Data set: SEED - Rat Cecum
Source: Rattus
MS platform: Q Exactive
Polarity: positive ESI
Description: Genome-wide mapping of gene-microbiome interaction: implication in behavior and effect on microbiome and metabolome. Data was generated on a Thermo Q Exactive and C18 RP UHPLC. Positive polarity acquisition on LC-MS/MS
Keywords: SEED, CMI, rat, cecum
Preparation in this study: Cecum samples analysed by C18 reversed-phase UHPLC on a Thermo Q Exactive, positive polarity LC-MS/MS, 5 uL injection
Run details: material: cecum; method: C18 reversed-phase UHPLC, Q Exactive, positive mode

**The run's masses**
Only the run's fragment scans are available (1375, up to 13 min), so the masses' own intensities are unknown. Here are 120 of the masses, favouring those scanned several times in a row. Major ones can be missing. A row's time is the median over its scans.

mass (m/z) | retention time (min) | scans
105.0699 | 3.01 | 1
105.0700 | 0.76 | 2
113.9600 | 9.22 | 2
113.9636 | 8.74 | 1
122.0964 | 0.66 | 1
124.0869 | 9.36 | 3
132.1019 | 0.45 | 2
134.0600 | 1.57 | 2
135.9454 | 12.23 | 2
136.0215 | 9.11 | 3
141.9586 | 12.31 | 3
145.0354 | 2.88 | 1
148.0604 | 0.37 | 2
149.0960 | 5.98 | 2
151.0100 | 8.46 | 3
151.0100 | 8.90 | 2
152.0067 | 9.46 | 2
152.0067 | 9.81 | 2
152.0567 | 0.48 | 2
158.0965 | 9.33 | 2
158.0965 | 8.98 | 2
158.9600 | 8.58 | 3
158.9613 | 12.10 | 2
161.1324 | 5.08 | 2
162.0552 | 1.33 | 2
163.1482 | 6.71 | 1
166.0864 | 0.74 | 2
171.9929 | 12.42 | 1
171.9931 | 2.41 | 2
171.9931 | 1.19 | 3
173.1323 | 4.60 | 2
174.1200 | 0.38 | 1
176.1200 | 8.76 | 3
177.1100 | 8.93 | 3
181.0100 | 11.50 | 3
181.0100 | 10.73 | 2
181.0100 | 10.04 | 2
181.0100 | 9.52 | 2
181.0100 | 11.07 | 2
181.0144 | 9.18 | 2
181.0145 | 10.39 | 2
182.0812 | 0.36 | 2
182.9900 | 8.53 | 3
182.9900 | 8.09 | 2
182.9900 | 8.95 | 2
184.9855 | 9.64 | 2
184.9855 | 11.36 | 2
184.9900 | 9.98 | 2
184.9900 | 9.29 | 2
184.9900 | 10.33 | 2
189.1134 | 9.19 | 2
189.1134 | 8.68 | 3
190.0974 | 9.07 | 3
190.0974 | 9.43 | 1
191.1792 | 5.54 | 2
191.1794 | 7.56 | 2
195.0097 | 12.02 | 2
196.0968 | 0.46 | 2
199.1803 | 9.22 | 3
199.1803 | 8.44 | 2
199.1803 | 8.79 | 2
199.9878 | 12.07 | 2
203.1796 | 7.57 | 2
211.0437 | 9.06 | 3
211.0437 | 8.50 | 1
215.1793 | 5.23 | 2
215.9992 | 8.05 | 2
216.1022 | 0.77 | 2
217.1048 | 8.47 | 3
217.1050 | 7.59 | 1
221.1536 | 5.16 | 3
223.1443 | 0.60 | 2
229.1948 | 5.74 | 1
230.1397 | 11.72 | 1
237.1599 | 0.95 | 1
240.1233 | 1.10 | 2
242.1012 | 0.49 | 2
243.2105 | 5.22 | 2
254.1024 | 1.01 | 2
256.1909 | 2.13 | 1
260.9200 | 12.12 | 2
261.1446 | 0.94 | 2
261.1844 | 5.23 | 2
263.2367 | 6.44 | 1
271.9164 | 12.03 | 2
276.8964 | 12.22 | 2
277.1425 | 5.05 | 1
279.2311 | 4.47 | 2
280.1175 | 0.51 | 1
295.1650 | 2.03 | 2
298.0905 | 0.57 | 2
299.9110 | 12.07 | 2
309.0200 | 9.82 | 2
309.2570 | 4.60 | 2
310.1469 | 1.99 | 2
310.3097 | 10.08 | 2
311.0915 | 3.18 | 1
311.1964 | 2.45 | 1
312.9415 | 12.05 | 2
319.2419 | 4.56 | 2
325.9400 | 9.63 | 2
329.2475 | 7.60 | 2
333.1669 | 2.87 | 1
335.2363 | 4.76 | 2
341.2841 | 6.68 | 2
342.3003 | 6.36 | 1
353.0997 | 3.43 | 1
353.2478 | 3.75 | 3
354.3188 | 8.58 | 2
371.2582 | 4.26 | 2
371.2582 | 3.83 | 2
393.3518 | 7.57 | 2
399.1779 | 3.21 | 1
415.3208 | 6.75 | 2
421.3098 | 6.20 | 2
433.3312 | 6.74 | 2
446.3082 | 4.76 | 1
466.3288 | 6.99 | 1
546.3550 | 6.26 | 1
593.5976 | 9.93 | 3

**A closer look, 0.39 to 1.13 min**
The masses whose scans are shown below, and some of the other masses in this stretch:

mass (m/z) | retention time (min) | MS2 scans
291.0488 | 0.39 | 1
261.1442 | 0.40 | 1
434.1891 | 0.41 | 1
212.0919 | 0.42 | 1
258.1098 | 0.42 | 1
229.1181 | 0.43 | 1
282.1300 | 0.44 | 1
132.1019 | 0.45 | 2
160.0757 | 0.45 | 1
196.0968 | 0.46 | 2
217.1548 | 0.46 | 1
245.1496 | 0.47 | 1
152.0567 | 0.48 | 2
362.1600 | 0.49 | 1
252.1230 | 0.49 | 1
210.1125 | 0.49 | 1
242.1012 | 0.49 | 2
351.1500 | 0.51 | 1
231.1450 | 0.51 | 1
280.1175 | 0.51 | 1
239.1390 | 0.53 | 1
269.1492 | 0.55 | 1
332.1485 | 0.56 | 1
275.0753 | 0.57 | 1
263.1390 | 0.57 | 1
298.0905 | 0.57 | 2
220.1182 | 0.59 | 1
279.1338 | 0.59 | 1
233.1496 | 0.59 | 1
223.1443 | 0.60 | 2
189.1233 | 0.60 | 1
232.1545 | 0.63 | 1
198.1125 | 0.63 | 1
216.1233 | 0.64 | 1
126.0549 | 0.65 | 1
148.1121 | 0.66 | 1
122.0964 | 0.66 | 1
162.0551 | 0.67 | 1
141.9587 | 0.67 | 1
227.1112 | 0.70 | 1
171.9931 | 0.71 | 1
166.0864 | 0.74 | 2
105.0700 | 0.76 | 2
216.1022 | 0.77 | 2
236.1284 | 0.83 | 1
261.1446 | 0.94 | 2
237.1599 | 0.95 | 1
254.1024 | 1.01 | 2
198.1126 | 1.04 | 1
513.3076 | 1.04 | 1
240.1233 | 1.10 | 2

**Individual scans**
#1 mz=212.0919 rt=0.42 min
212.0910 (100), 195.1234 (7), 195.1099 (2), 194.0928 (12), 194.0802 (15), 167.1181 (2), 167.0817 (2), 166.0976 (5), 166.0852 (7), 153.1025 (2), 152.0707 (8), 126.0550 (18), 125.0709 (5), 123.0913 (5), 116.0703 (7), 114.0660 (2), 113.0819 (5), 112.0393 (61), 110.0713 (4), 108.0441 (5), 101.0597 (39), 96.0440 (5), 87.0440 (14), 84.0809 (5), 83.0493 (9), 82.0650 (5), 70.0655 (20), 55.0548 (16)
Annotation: Likely formula C10H13NO4 ([M+H]+, ion C10H14NO4+).
Assigned peaks:
- 55.0548 C4H7+ (C6H7NO4 lost)
- 70.0655 C4H8N+ (C6H6O4 lost)
- 82.0650 C5H8N+ (C5H6O4 lost)
- 83.0493 C5H7O+ (C5H7NO3 lost)
- 84.0809 C5H10N+ (C5H4O4 lost)
- 87.0440 C4H7O2+ (C6H7NO2 lost)
- 96.0440 C5H6NO+ (C5H8O3 lost)
- 101.0597 C5H9O2+ (C5H5NO2 lost)
- 108.0441 C6H6NO+ (C4H8O3 lost)
- 112.0393 C5H6NO2+ (C5H8O2 lost)
- 116.0703 C5H10NO2+ (C5H4O2 lost)
- 126.0550 C6H8NO2+ (C4H6O2 lost)
- 152.0707 C8H10NO2+ (C2H4O2 lost)
- 194.0802 C10H12NO3+ (H2O lost)
- 212.0910 C10H14NO4+ (precursor)

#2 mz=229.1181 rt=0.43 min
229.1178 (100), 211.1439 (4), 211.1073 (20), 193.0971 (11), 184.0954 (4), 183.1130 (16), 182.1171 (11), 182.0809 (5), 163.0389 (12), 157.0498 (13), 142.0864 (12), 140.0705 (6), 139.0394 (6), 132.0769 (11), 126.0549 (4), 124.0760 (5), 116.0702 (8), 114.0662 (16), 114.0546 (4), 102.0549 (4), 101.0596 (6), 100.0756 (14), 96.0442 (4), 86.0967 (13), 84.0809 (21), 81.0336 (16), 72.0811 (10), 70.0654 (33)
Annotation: The ion is C10H17N2O4+.
Assigned peaks:
- 70.0654 C4H8N+ (C6H9NO4 lost)
- 72.0811 C4H10N+ (C6H7NO4 lost)
- 81.0336 C5H5O+ (C5H12N2O3 lost)
- 84.0809 C5H10N+ (C5H7NO4 lost)
- 86.0967 C5H12N+ (C5H5NO4 lost)
- 96.0442 C5H6NO+ (C5H11NO3 lost)
- 100.0756 C5H10NO+ (C5H7NO3 lost)
- 101.0596 C5H9O2+ (C5H8N2O2 lost)
- 102.0549 C4H8NO2+ (C6H9NO2 lost)
- 114.0546 C5H8NO2+ (C5H9NO2 lost)
- 116.0702 C5H10NO2+ (C5H7NO2 lost)
- 124.0760 C7H10NO+ (C3H7NO3 lost)
- 126.0549 C6H8NO2+ (C4H9NO2 lost)
- 139.0394 C7H7O3+ (C3H10N2O lost)
- 140.0705 C7H10NO2+ (C3H7NO2 lost)
- 142.0864 C7H12NO2+ (C3H5NO2 lost)
- 157.0498 C7H9O4+ (C3H8N2 lost)
- 182.0809 C9H12NO3+ (CH5NO lost)
- 183.1130 C9H15N2O2+ (CH2O2 lost)
- 193.0971 C10H13N2O2+ (2 H2O lost)
- 211.1073 C10H15N2O3+ (H2O lost)
- 229.1178 C10H17N2O4+ (precursor)

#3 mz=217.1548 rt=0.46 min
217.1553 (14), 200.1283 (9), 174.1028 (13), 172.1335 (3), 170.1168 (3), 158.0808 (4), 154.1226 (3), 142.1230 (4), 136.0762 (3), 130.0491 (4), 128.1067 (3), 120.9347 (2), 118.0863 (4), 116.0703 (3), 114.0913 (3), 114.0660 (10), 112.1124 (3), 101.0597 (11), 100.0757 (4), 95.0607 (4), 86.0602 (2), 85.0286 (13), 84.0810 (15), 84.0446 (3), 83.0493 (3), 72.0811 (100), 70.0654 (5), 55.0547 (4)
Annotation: Likely formula C10H20N2O3 ([M+H]+, ion C10H21N2O3+).
Assigned peaks:
- 55.0547 C4H7+ (C6H14N2O3 lost)
- 70.0654 C4H8N+ (C6H13NO3 lost)
- 72.0811 C4H10N+ (C6H11NO3 lost)
- 84.0810 C5H10N+ (C5H11NO3 lost)
- 85.0286 C4H5O2+ (C6H16N2O lost)
- 95.0607 C5H7N2+
- 100.0757 C5H10NO+ (C5H11NO2 lost)
- 101.0597 C5H9O2+ (C5H12N2O lost)
- 118.0863 C5H12NO2+ (C5H9NO lost)
- 142.1230 C8H16NO+ (C2H5NO2 lost)
- 200.1283 C10H18NO3+ (NH3 lost)
- 217.1553 C10H21N2O3+ (precursor)
Structure candidates for C10H20N2O3 [M+H]+, most likely first:
- Valylvaline, CC(C)C(N)C(=O)NC(C(=O)O)C(C)C (0.06)
- 2-(5-aminopentanoylamino)-3-methylbutanoic acid, CC(C)C(NC(=O)CCCCN)C(=O)O (0.05)
- not listed (0.89)

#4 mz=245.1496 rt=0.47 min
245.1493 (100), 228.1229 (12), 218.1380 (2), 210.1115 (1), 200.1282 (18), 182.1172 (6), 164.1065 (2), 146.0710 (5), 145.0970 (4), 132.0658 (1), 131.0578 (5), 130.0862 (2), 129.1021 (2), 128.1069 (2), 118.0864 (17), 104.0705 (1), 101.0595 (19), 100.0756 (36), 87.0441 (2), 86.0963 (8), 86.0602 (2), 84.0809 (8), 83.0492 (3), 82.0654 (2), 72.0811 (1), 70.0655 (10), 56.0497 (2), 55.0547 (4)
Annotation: The ion is C11H21N2O4+.
Assigned peaks:
- 55.0547 C4H7+ (C7H14N2O4 lost)
- 56.0497 C3H6N+ (C8H15NO4 lost)
- 70.0655 C4H8N+ (C7H13NO4 lost)
- 72.0811 C4H10N+ (C7H11NO4 lost)
- 82.0654 C5H8N+ (C6H13NO4 lost)
- 83.0492 C5H7O+ (C6H14N2O3 lost)
- 84.0809 C5H10N+ (C6H11NO4 lost)
- 86.0602 C4H8NO+ (C7H13NO3 lost)
- 86.0963 C5H12N+ (C6H9NO4 lost)
- 87.0441 C4H7O2+ (C7H14N2O2 lost)
- 100.0756 C5H10NO+ (C6H11NO3 lost)
- 101.0595 C5H9O2+ (C6H12N2O2 lost)
- 118.0864 C5H12NO2+ (C6H9NO2 lost)
- 128.1069 C7H14NO+ (C4H7NO3 lost)
- 129.1021 C6H13N2O+ (C5H8O3 lost)
- 130.0862 C6H12NO2+ (C5H9NO2 lost)
- 132.0658 C5H10NO3+ (C6H11NO lost)
- 145.0970 C6H13N2O2+ (C5H8O2 lost)
- 164.1065 C10H14NO+
- 182.1172 C10H16NO2+ (CH5NO2 lost)
- 200.1282 C10H18NO3+ (CH3NO lost)
- 218.1380 C10H20NO4+ (HCN lost)
- 228.1229 C11H18NO4+ (NH3 lost)
- 245.1493 C11H21N2O4+ (precursor)

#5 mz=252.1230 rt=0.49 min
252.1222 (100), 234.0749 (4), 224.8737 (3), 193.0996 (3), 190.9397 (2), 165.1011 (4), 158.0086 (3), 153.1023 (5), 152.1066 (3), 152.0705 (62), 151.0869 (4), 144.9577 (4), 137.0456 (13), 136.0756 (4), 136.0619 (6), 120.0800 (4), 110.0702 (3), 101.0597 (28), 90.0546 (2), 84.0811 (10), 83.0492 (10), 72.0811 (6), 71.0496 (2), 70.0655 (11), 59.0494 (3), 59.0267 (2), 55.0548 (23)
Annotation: The ion is C13H18NO4+.
Assigned peaks:
- 55.0548 C4H7+ (C9H11NO4 lost)
- 59.0494 C3H7O+ (C10H11NO3 lost)
- 70.0655 C4H8N+ (C9H10O4 lost)
- 72.0811 C4H10N+ (C9H8O4 lost)
- 83.0492 C5H7O+ (C8H11NO3 lost)
- 84.0811 C5H10N+ (C8H8O4 lost)
- 101.0597 C5H9O2+ (C8H9NO2 lost)
- 120.0800 C8H10N+ (C5H8O4 lost)
- 136.0756 C8H10NO+ (C5H8O3 lost)
- 152.0705 C8H10NO2+ (C5H8O2 lost)
- 152.1066 C9H14NO+ (C4H4O3 lost)
- 252.1222 C13H18NO4+ (precursor)

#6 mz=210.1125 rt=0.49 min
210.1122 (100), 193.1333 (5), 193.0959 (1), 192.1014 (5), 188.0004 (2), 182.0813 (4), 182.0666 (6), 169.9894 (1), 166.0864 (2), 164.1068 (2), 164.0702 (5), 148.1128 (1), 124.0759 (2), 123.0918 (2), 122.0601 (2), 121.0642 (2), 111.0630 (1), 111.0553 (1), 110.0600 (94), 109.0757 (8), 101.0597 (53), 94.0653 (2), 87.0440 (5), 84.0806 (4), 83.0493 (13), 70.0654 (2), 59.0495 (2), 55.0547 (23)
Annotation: The ion is C11H16NO3+.
Assigned peaks:
- 55.0547 C4H7+ (C7H9NO3 lost)
- 83.0493 C5H7O+ (C6H9NO2 lost)
- 84.0806 C5H10N+ (C6H6O3 lost)
- 87.0440 C4H7O2+ (C7H9NO lost)
- 101.0597 C5H9O2+ (C6H7NO lost)
- 110.0600 C6H8NO+ (C5H8O2 lost)
- 164.0702 C9H10NO2+ (C2H6O lost)
- 182.0813 C9H12NO3+ (C2H4 lost)
- 192.1014 C11H14NO2+ (H2O lost)
- 210.1122 C11H16NO3+ (precursor)
Structure candidates for C11H15NO3 [M+H]+, most likely first:
- 5-(4-methyl-2-oxo-1-pyridinyl)pentanoic acid, Cc1ccn(CCCCC(=O)O)c(=O)c1 (0.06)
- 5-(3-methyl-2-oxo-1-pyridinyl)pentanoic acid, Cc1cccn(CCCCC(=O)O)c1=O (0.04)
- not listed (0.90)

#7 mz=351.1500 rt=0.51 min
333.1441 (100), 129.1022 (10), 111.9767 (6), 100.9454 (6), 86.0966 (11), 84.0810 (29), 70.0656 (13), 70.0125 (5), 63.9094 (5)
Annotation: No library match. No confident formula. By mass alone: 129.1022 C6H13N2O+, 86.0966 C5H12N+, 84.0810 C5H10N+, 70.0656 C4H8N+.

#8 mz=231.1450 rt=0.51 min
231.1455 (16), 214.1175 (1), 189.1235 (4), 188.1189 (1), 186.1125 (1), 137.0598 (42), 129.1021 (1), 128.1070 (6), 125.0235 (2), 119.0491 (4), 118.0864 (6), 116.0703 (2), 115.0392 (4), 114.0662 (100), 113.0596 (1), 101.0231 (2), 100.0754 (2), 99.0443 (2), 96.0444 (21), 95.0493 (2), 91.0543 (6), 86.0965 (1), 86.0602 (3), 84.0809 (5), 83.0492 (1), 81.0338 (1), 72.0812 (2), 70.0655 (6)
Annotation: Likely formula C9H18N4O3 ([M+H]+, ion C9H19N4O3+).
Assigned peaks:
- 70.0655 C4H8N+ (C5H11N3O3 lost)
- 84.0809 C5H10N+ (C4H9N3O3 lost)
- 91.0543 C7H7+
- 96.0444 C5H6NO+ (C4H13N3O2 lost)
- 114.0662 C4H8N3O+ (C5H11NO2 lost)
- 118.0864 C5H12NO2+ (C4H7N3O lost)
- 128.1070 C7H14NO+ (C2H5N3O2 lost)
- 231.1455 C9H19N4O3+ (precursor)
Structure candidates for C9H18N4O3 [M+H]+, most likely first:
- CC(C)C(NC(=O)CN(C)C(=N)N)C(=O)O (0.39)
- CC(NC(=N)N)C(=O)NC(C(=O)O)C(C)C (in silico) (0.07)
- not listed (0.54)

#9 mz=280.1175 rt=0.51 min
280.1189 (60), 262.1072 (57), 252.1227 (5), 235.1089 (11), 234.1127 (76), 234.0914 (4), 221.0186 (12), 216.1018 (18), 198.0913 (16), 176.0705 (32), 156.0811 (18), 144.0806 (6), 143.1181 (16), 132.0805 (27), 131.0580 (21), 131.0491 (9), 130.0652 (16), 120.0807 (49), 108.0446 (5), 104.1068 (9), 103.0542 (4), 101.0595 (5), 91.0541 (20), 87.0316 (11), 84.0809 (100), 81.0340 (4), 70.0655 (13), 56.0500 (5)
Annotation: The ion is C14H18NO5+.
Assigned peaks:
- 56.0500 C3H6N+
- 70.0655 C4H8N+
- 81.0340 C5H5O+ (C9H13NO4 lost)
- 84.0809 C5H10N+ (C9H8O5 lost)
- 91.0541 C7H7+ (C7H11NO5 lost)
- 101.0595 C5H9O2+ (C9H9NO3 lost)
- 103.0542 C8H7+ (C6H11NO5 lost)
- 108.0446 C6H6NO+ (C8H12O4 lost)
- 120.0807 C8H10N+ (C6H8O5 lost)
- 130.0652 C9H8N+ (C5H10O5 lost)
- 131.0491 C9H7O+ (C5H11NO4 lost)
- 132.0805 C9H10N+ (C5H8O5 lost)
- 144.0806 C10H10N+ (C4H8O5 lost)
- 156.0811 C11H10N+ (C3H8O5 lost)
- 176.0705 C10H10NO2+ (C4H8O3 lost)
- 198.0913 C13H12NO+
- 216.1018 C13H14NO2+ (CH2O2 + H2O lost)
- 234.1127 C13H16NO3+ (CH2O2 lost)
- 252.1227 C13H18NO4+ (CO lost)
- 262.1072 C14H16NO4+ (H2O lost)
- 280.1189 C14H18NO5+ (precursor)

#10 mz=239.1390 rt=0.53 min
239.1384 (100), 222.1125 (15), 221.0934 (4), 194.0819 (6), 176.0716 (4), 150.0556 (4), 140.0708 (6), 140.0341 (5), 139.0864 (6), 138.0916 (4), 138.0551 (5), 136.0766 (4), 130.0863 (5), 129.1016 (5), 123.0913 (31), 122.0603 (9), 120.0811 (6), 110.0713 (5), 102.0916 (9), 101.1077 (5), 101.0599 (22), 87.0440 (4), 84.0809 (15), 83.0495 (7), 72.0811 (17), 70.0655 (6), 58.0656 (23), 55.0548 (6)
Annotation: The ion is C12H19N2O3+.
Assigned peaks:
- 55.0548 C4H7+ (C8H12N2O3 lost)
- 58.0656 C3H8N+ (C9H11NO3 lost)
- 70.0655 C4H8N+ (C8H11NO3 lost)
- 72.0811 C4H10N+ (C8H9NO3 lost)
- 83.0495 C5H7O+ (C7H12N2O2 lost)
- 84.0809 C5H10N+ (C7H9NO3 lost)
- 87.0440 C4H7O2+ (C8H12N2O lost)
- 101.0599 C5H9O2+ (C7H10N2O lost)
- 101.1077 C5H13N2+ (C7H6O3 lost)
- 102.0916 C5H12NO+ (C7H7NO2 lost)
- 120.0811 C8H10N+ (C4H9NO3 lost)
- 122.0603 C7H8NO+ (C5H11NO2 lost)
- 123.0913 C7H11N2+ (C5H8O3 lost)
- 129.1016 C6H13N2O+ (C6H6O2 lost)
- 130.0863 C6H12NO2+ (C6H7NO lost)
- 136.0766 C8H10NO+ (C4H9NO2 lost)
- 138.0551 C7H8NO2+ (C5H11NO lost)
- 138.0916 C8H12NO+ (C4H7NO2 lost)
- 139.0864 C7H11N2O+ (C5H8O2 lost)
- 140.0341 C6H6NO3+ (C6H13N lost)
- 140.0708 C7H10NO2+ (C5H9NO lost)
- 150.0556 C8H8NO2+ (C4H11NO lost)
- 194.0819 C10H12NO3+ (C2H7N lost)
- 222.1125 C12H16NO3+ (NH3 lost)
- 239.1384 C12H19N2O3+ (precursor)

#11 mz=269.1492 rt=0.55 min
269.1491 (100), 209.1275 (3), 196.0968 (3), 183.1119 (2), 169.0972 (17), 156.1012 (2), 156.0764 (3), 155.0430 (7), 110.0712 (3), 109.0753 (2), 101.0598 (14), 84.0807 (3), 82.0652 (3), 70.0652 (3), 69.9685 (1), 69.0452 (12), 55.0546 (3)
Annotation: The ion is C13H21N2O4+. Another ion of the same compound would help confirm this.
Assigned peaks:
- 55.0546 C4H7+
- 69.0452 C3H5N2+
- 70.0652 C4H8N+ (C9H13NO4 lost)
- 82.0652 C5H8N+ (C8H13NO4 lost)
- 84.0807 C5H10N+ (C8H11NO4 lost)
- 101.0598 C5H9O2+ (C8H12N2O2 lost)
- 109.0753 C6H9N2+ (C7H12O4 lost)
- 156.1012 C8H14NO2+ (C5H7NO2 lost)
- 169.0972 C8H13N2O2+ (C5H8O2 lost)
- 183.1119 C9H15N2O2+ (C4H6O2 lost)
- 196.0968 C10H14NO3+ (C3H7NO lost)
- 209.1275 C11H17N2O2+ (C2H4O2 lost)
- 269.1491 C13H21N2O4+ (precursor)

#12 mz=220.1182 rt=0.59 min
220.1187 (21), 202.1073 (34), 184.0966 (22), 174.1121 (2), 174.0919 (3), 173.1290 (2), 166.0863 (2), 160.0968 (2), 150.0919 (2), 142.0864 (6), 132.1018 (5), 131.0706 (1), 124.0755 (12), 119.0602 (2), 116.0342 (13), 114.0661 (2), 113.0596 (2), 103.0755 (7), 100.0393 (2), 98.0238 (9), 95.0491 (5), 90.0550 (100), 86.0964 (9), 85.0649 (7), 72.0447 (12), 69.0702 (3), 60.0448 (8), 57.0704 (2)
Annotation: Level 2: pantothenic acid | C9H17NO5 | [M+H]+ | CC(C)(CO)C(O)C(=O)NCCC(=O)O.
Assigned peaks:
- 57.0704 C4H9+ (C5H9NO5 lost)
- 69.0702 C5H9+ (C4H9NO5 lost)
- 72.0447 C3H6NO+ (C6H12O4 lost)
- 85.0649 C5H9O+ (C4H9NO4 lost)
- 86.0964 C5H12N+ (C4H6O5 lost)
- 90.0550 C3H8NO2+ (C6H10O3 lost)
- 95.0491 C6H7O+
- 98.0238 C4H4NO2+
- 100.0393 C4H6NO2+ (C5H12O3 lost)
- 103.0755 C5H11O2+ (piece *C(O)C(C)(C)CO)
- 113.0596 C6H9O2+ (C3H9NO3 lost)
- 116.0342 C4H6NO3+ (piece *C(=O)NCCC(=O)O)
- 124.0755 C7H10NO+
- 131.0706 C6H11O3+ (piece *C(=O)C(O)C(C)(C)CO)
- 142.0864 C7H12NO2+ (C2H6O3 lost)
- 160.0968 C7H14NO3+ (piece *CNC(=O)C(O)C(C)(C)CO)
- 166.0863 C9H12NO2+ (3 H2O lost)
- 174.1121 C8H16NO3+ (CH2O2 lost)
- 184.0966 C9H14NO3+ (2 H2O lost)
- 202.1073 C9H16NO4+ (H2O lost)
- 220.1187 C9H18NO5+ (precursor)

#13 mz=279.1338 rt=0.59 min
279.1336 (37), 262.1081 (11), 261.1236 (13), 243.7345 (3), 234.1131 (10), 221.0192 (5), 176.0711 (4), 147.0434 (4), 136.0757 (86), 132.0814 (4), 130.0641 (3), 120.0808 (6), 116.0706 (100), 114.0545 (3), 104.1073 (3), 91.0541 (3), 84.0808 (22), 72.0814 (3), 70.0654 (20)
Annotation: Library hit: tyrosyl-proline; C14H18N2O4; [M+H]+; NC(Cc1ccc(O)cc1)C(=O)N1CCCC1C(=O)O. Isomers are not excluded.
Assigned peaks:
- 70.0654 C4H8N+ pyrrolinium (proline/pyrrolidine immonium)
- 72.0814 C4H10N+
- 84.0808 C5H10N+ (C9H9NO4 lost)
- 91.0541 C7H7+ benzyl/tropylium
- 114.0545 C5H8NO2+ (piece *N1CCCC1C(=O)O)
- 116.0706 C5H10NO2+ (piece *N1CCCC1C(=O)O)
- 120.0808 C8H10N+ phenylalanine immonium
- 132.0814 C9H10N+ (C5H9NO4 lost)
- 136.0757 C8H10NO+ tyrosine immonium
- 147.0434 C9H7O2+ (C5H12N2O2 lost)
- 176.0711 C10H10NO2+ (C4H9NO2 lost)
- 234.1131 C13H16NO3+ (CH3NO lost)
- 262.1081 C14H16NO4+ (NH3 lost)
- 279.1336 C14H19N2O4+ (precursor)

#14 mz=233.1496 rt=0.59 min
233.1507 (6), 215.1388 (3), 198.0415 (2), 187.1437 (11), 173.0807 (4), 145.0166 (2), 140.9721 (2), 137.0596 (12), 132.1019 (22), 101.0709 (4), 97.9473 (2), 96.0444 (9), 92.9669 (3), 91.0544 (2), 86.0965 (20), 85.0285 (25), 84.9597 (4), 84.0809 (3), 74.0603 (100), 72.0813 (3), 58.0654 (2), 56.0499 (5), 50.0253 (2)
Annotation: Likely formula C10H20N2O4 ([M+H]+, ion C10H21N2O4+).
Assigned peaks:
- 56.0499 C3H6N+ (C7H15NO4 lost)
- 74.0603 C3H8NO+ (C7H13NO3 lost)
- 85.0285 C4H5O2+ (C6H16N2O2 lost)
- 86.0965 C5H12N+ (C5H9NO4 lost)
- 96.0444 C5H6NO+
- 101.0709 C4H9N2O+ (C6H12O3 lost)
- 132.1019 C6H14NO2+ (C4H7NO2 lost)
- 137.0596 C8H9O2+
- 173.0807 C8H13O4+ (C2H8N2 lost)
- 187.1437 C9H19N2O2+ (CH2O2 lost)
- 233.1507 C10H21N2O4+ (precursor)

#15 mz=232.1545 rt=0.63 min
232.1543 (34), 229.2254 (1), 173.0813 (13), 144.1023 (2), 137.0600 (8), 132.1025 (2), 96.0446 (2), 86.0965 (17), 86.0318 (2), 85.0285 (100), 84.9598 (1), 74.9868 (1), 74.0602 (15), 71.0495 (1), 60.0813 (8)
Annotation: acylcarnitine; CAR 4:0; C11H21NO4; [M+H]+.
Assigned peaks:
- 60.0813 C3H10N+ (C8H12O4 lost)
- 74.0602 C3H8NO+ (C8H14O3 lost)
- 85.0285 C4H5O2+ (C7H17NO2 lost)
- 86.0965 C5H12N+ (C6H10O4 lost)
- 137.0600 C8H9O2+
- 173.0813 C8H13O4+ (C3H9N lost)
- 232.1543 C11H22NO4+ (precursor)

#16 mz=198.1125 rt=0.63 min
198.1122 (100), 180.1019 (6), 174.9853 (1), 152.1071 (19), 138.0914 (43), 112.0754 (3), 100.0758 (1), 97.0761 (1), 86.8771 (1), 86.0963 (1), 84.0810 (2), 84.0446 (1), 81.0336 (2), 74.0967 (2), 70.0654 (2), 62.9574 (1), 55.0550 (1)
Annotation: The ion is C10H16NO3+.
Assigned peaks:
- 81.0336 C5H5O+ (C5H11NO2 lost)
- 84.0810 C5H10N+ (C5H6O3 lost)
- 112.0754 C6H10NO+ (C4H6O2 lost)
- 138.0914 C8H12NO+ (C2H4O2 lost)
- 152.1071 C9H14NO+ (CH2O2 lost)
- 180.1019 C10H14NO2+ (H2O lost)
- 198.1122 C10H16NO3+ (precursor)

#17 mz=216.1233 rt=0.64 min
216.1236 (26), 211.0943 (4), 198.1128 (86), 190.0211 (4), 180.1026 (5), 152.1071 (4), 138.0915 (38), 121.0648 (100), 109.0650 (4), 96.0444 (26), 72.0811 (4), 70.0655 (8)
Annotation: Likely formula C10H17NO4 ([M+H]+, ion C10H18NO4+).
Assigned peaks:
- 70.0655 C4H8N+ (C6H10O4 lost)
- 96.0444 C5H6NO+ (C5H12O3 lost)
- 109.0650 C7H9O+ (C3H9NO3 lost)
- 121.0648 C8H9O+
- 138.0915 C8H12NO+ (C2H6O3 lost)
- 152.1071 C9H14NO+ (CH2O2 + H2O lost)
- 180.1026 C10H14NO2+ (2 H2O lost)
- 198.1128 C10H16NO3+ (H2O lost)
- 216.1236 C10H18NO4+ (precursor)

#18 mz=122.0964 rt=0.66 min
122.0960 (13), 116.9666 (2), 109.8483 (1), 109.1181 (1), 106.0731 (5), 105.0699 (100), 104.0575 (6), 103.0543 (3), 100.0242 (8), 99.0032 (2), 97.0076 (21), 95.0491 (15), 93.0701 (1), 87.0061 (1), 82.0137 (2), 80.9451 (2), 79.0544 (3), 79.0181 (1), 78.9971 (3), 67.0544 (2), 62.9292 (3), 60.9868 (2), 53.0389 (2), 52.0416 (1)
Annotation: The ion is C8H12N+.
Assigned peaks:
- 105.0699 C8H9+ (NH3 lost)
- 122.0960 C8H12N+ (precursor)

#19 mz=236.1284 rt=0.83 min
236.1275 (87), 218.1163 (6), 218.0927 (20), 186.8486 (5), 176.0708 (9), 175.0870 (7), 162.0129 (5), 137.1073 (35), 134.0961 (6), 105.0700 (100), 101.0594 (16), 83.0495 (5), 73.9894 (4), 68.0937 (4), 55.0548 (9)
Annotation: The ion is C13H18NO3+.
Assigned peaks:
- 55.0548 C4H7+ (C9H11NO3 lost)
- 83.0495 C5H7O+ (C8H11NO2 lost)
- 101.0594 C5H9O2+ (C8H9NO lost)
- 105.0700 C8H9+ (C5H9NO3 lost)
- 134.0961 C9H12N+ (C4H6O3 lost)
- 176.0708 C10H10NO2+ (C3H8O lost)
- 236.1275 C13H18NO3+ (precursor)

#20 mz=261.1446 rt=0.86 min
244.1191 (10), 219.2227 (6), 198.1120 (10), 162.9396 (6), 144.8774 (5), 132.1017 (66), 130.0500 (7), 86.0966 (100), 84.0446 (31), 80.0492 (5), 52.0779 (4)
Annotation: [M+H]+ of gamma-Glutamylleucine (C11H20N2O5); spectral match. CC(C)CC(NC(=O)CCC(N)C(=O)O)C(=O)O A positional isomer or stereoisomer could give the same spectrum.
Assigned peaks:
- 84.0446 C4H6NO+ (C7H15NO4 lost)
- 86.0966 C5H12N+ (C6H9NO5 lost)
- 130.0500 C5H8NO3+ (C6H13NO2 lost)
- 132.1017 C6H14NO2+ (C5H7NO3 lost)
- 198.1120 C10H16NO3+ (CH5NO2 lost)

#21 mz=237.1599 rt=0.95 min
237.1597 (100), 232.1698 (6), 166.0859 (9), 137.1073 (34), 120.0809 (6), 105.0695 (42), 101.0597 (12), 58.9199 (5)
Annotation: The ion is C13H21N2O2+.
Assigned peaks:
- 101.0597 C5H9O2+ (C8H12N2 lost)
- 105.0695 C8H9+ (C5H12N2O2 lost)
- 120.0809 C8H10N+ (C5H11NO2 lost)
- 137.1073 C8H13N2+ (C5H8O2 lost)
- 166.0859 C9H12NO2+ (C4H9N lost)
- 237.1597 C13H21N2O2+ (precursor)

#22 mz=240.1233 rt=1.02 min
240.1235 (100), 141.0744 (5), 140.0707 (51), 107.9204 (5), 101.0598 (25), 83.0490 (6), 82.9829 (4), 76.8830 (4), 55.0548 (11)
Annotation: The ion is C12H18NO4+.
Assigned peaks:
- 55.0548 C4H7+ (C8H11NO4 lost)
- 83.0490 C5H7O+ (C7H11NO3 lost)
- 101.0598 C5H9O2+ (C7H9NO2 lost)
- 140.0707 C7H10NO2+ (C5H8O2 lost)
- 240.1235 C12H18NO4+ (precursor)
Structure candidates for C12H17NO4 [M+H]+, most likely first:
- CCc1c(O)c(=O)ccn1CCCCC(=O)O (in silico) (0.17)
- not listed (0.83)

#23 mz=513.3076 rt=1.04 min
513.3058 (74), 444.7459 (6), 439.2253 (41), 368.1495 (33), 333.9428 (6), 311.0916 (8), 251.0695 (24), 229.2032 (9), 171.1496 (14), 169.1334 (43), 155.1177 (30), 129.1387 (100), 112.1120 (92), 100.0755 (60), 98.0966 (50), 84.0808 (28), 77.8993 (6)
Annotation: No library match. No confident formula. By mass alone: 171.1496 C9H19N2O+, 169.1334 C9H17N2O+, 155.1177 C8H15N2O+, 129.1387 C7H17N2+, 112.1120 C7H14N+, 100.0755 C5H10NO+, 98.0966 C6H12N+, 84.0808 C5H10N+.

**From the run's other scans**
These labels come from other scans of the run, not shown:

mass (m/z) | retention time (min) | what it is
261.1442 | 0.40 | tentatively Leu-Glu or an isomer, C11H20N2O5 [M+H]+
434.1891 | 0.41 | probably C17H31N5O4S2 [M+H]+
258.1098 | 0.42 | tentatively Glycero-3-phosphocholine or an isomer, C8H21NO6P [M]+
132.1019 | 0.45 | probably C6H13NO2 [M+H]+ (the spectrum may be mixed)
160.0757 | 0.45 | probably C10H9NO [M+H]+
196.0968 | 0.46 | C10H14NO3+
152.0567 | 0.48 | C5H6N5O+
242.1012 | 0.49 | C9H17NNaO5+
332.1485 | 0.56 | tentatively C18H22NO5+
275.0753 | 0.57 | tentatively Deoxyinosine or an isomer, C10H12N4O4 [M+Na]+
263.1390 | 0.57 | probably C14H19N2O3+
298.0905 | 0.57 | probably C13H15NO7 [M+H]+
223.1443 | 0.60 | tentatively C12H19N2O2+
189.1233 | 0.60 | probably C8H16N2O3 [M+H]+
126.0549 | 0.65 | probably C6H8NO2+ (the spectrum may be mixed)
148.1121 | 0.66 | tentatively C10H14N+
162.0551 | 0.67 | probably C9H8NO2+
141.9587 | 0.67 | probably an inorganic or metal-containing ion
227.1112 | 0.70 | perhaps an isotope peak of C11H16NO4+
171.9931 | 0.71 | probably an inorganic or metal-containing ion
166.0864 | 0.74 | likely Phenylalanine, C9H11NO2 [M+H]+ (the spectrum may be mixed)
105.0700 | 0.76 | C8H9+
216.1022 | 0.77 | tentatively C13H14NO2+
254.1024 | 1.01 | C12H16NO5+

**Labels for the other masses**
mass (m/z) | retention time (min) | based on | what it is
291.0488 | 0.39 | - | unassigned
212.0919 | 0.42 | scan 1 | probably C10H13NO4 [M+H]+
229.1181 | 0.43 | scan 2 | C10H17N2O4+
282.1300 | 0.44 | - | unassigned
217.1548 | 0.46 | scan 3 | probably C10H20N2O3 [M+H]+
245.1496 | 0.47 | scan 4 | C11H21N2O4+
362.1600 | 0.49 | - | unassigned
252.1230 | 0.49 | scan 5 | C13H18NO4+
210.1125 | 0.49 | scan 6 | C11H16NO3+
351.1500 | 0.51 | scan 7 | unassigned
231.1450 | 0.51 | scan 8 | probably C9H18N4O3 [M+H]+
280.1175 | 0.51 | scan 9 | C14H18NO5+
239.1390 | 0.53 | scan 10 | C12H19N2O3+
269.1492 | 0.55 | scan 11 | probably C13H21N2O4+
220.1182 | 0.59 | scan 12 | putatively pantothenic acid, C9H17NO5 [M+H]+
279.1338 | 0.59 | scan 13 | putatively tyrosyl-proline, C14H18N2O4 [M+H]+
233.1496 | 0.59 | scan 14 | probably C10H20N2O4 [M+H]+
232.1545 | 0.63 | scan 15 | CAR 4:0, C11H21NO4 [M+H]+
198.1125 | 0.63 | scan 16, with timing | probably [M+H-H2O]+ of the molecule that gives 216.1233 (C10H17NO4)
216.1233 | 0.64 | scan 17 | probably C10H17NO4 [M+H]+
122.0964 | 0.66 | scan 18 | C8H12N+
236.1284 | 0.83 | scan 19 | C13H18NO3+
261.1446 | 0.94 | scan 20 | putatively gamma-Glutamylleucine or an isomer, C11H20N2O5 [M+H]+
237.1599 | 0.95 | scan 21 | C13H21N2O2+
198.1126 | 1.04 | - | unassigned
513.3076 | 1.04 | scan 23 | unassigned
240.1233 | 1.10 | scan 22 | C12H18NO4+

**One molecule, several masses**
- At 0.64 min, 2 masses probably come from one molecule, C10H17NO4: 216.1233 [M+H]+ and 198.1125 [M+H-H2O]+.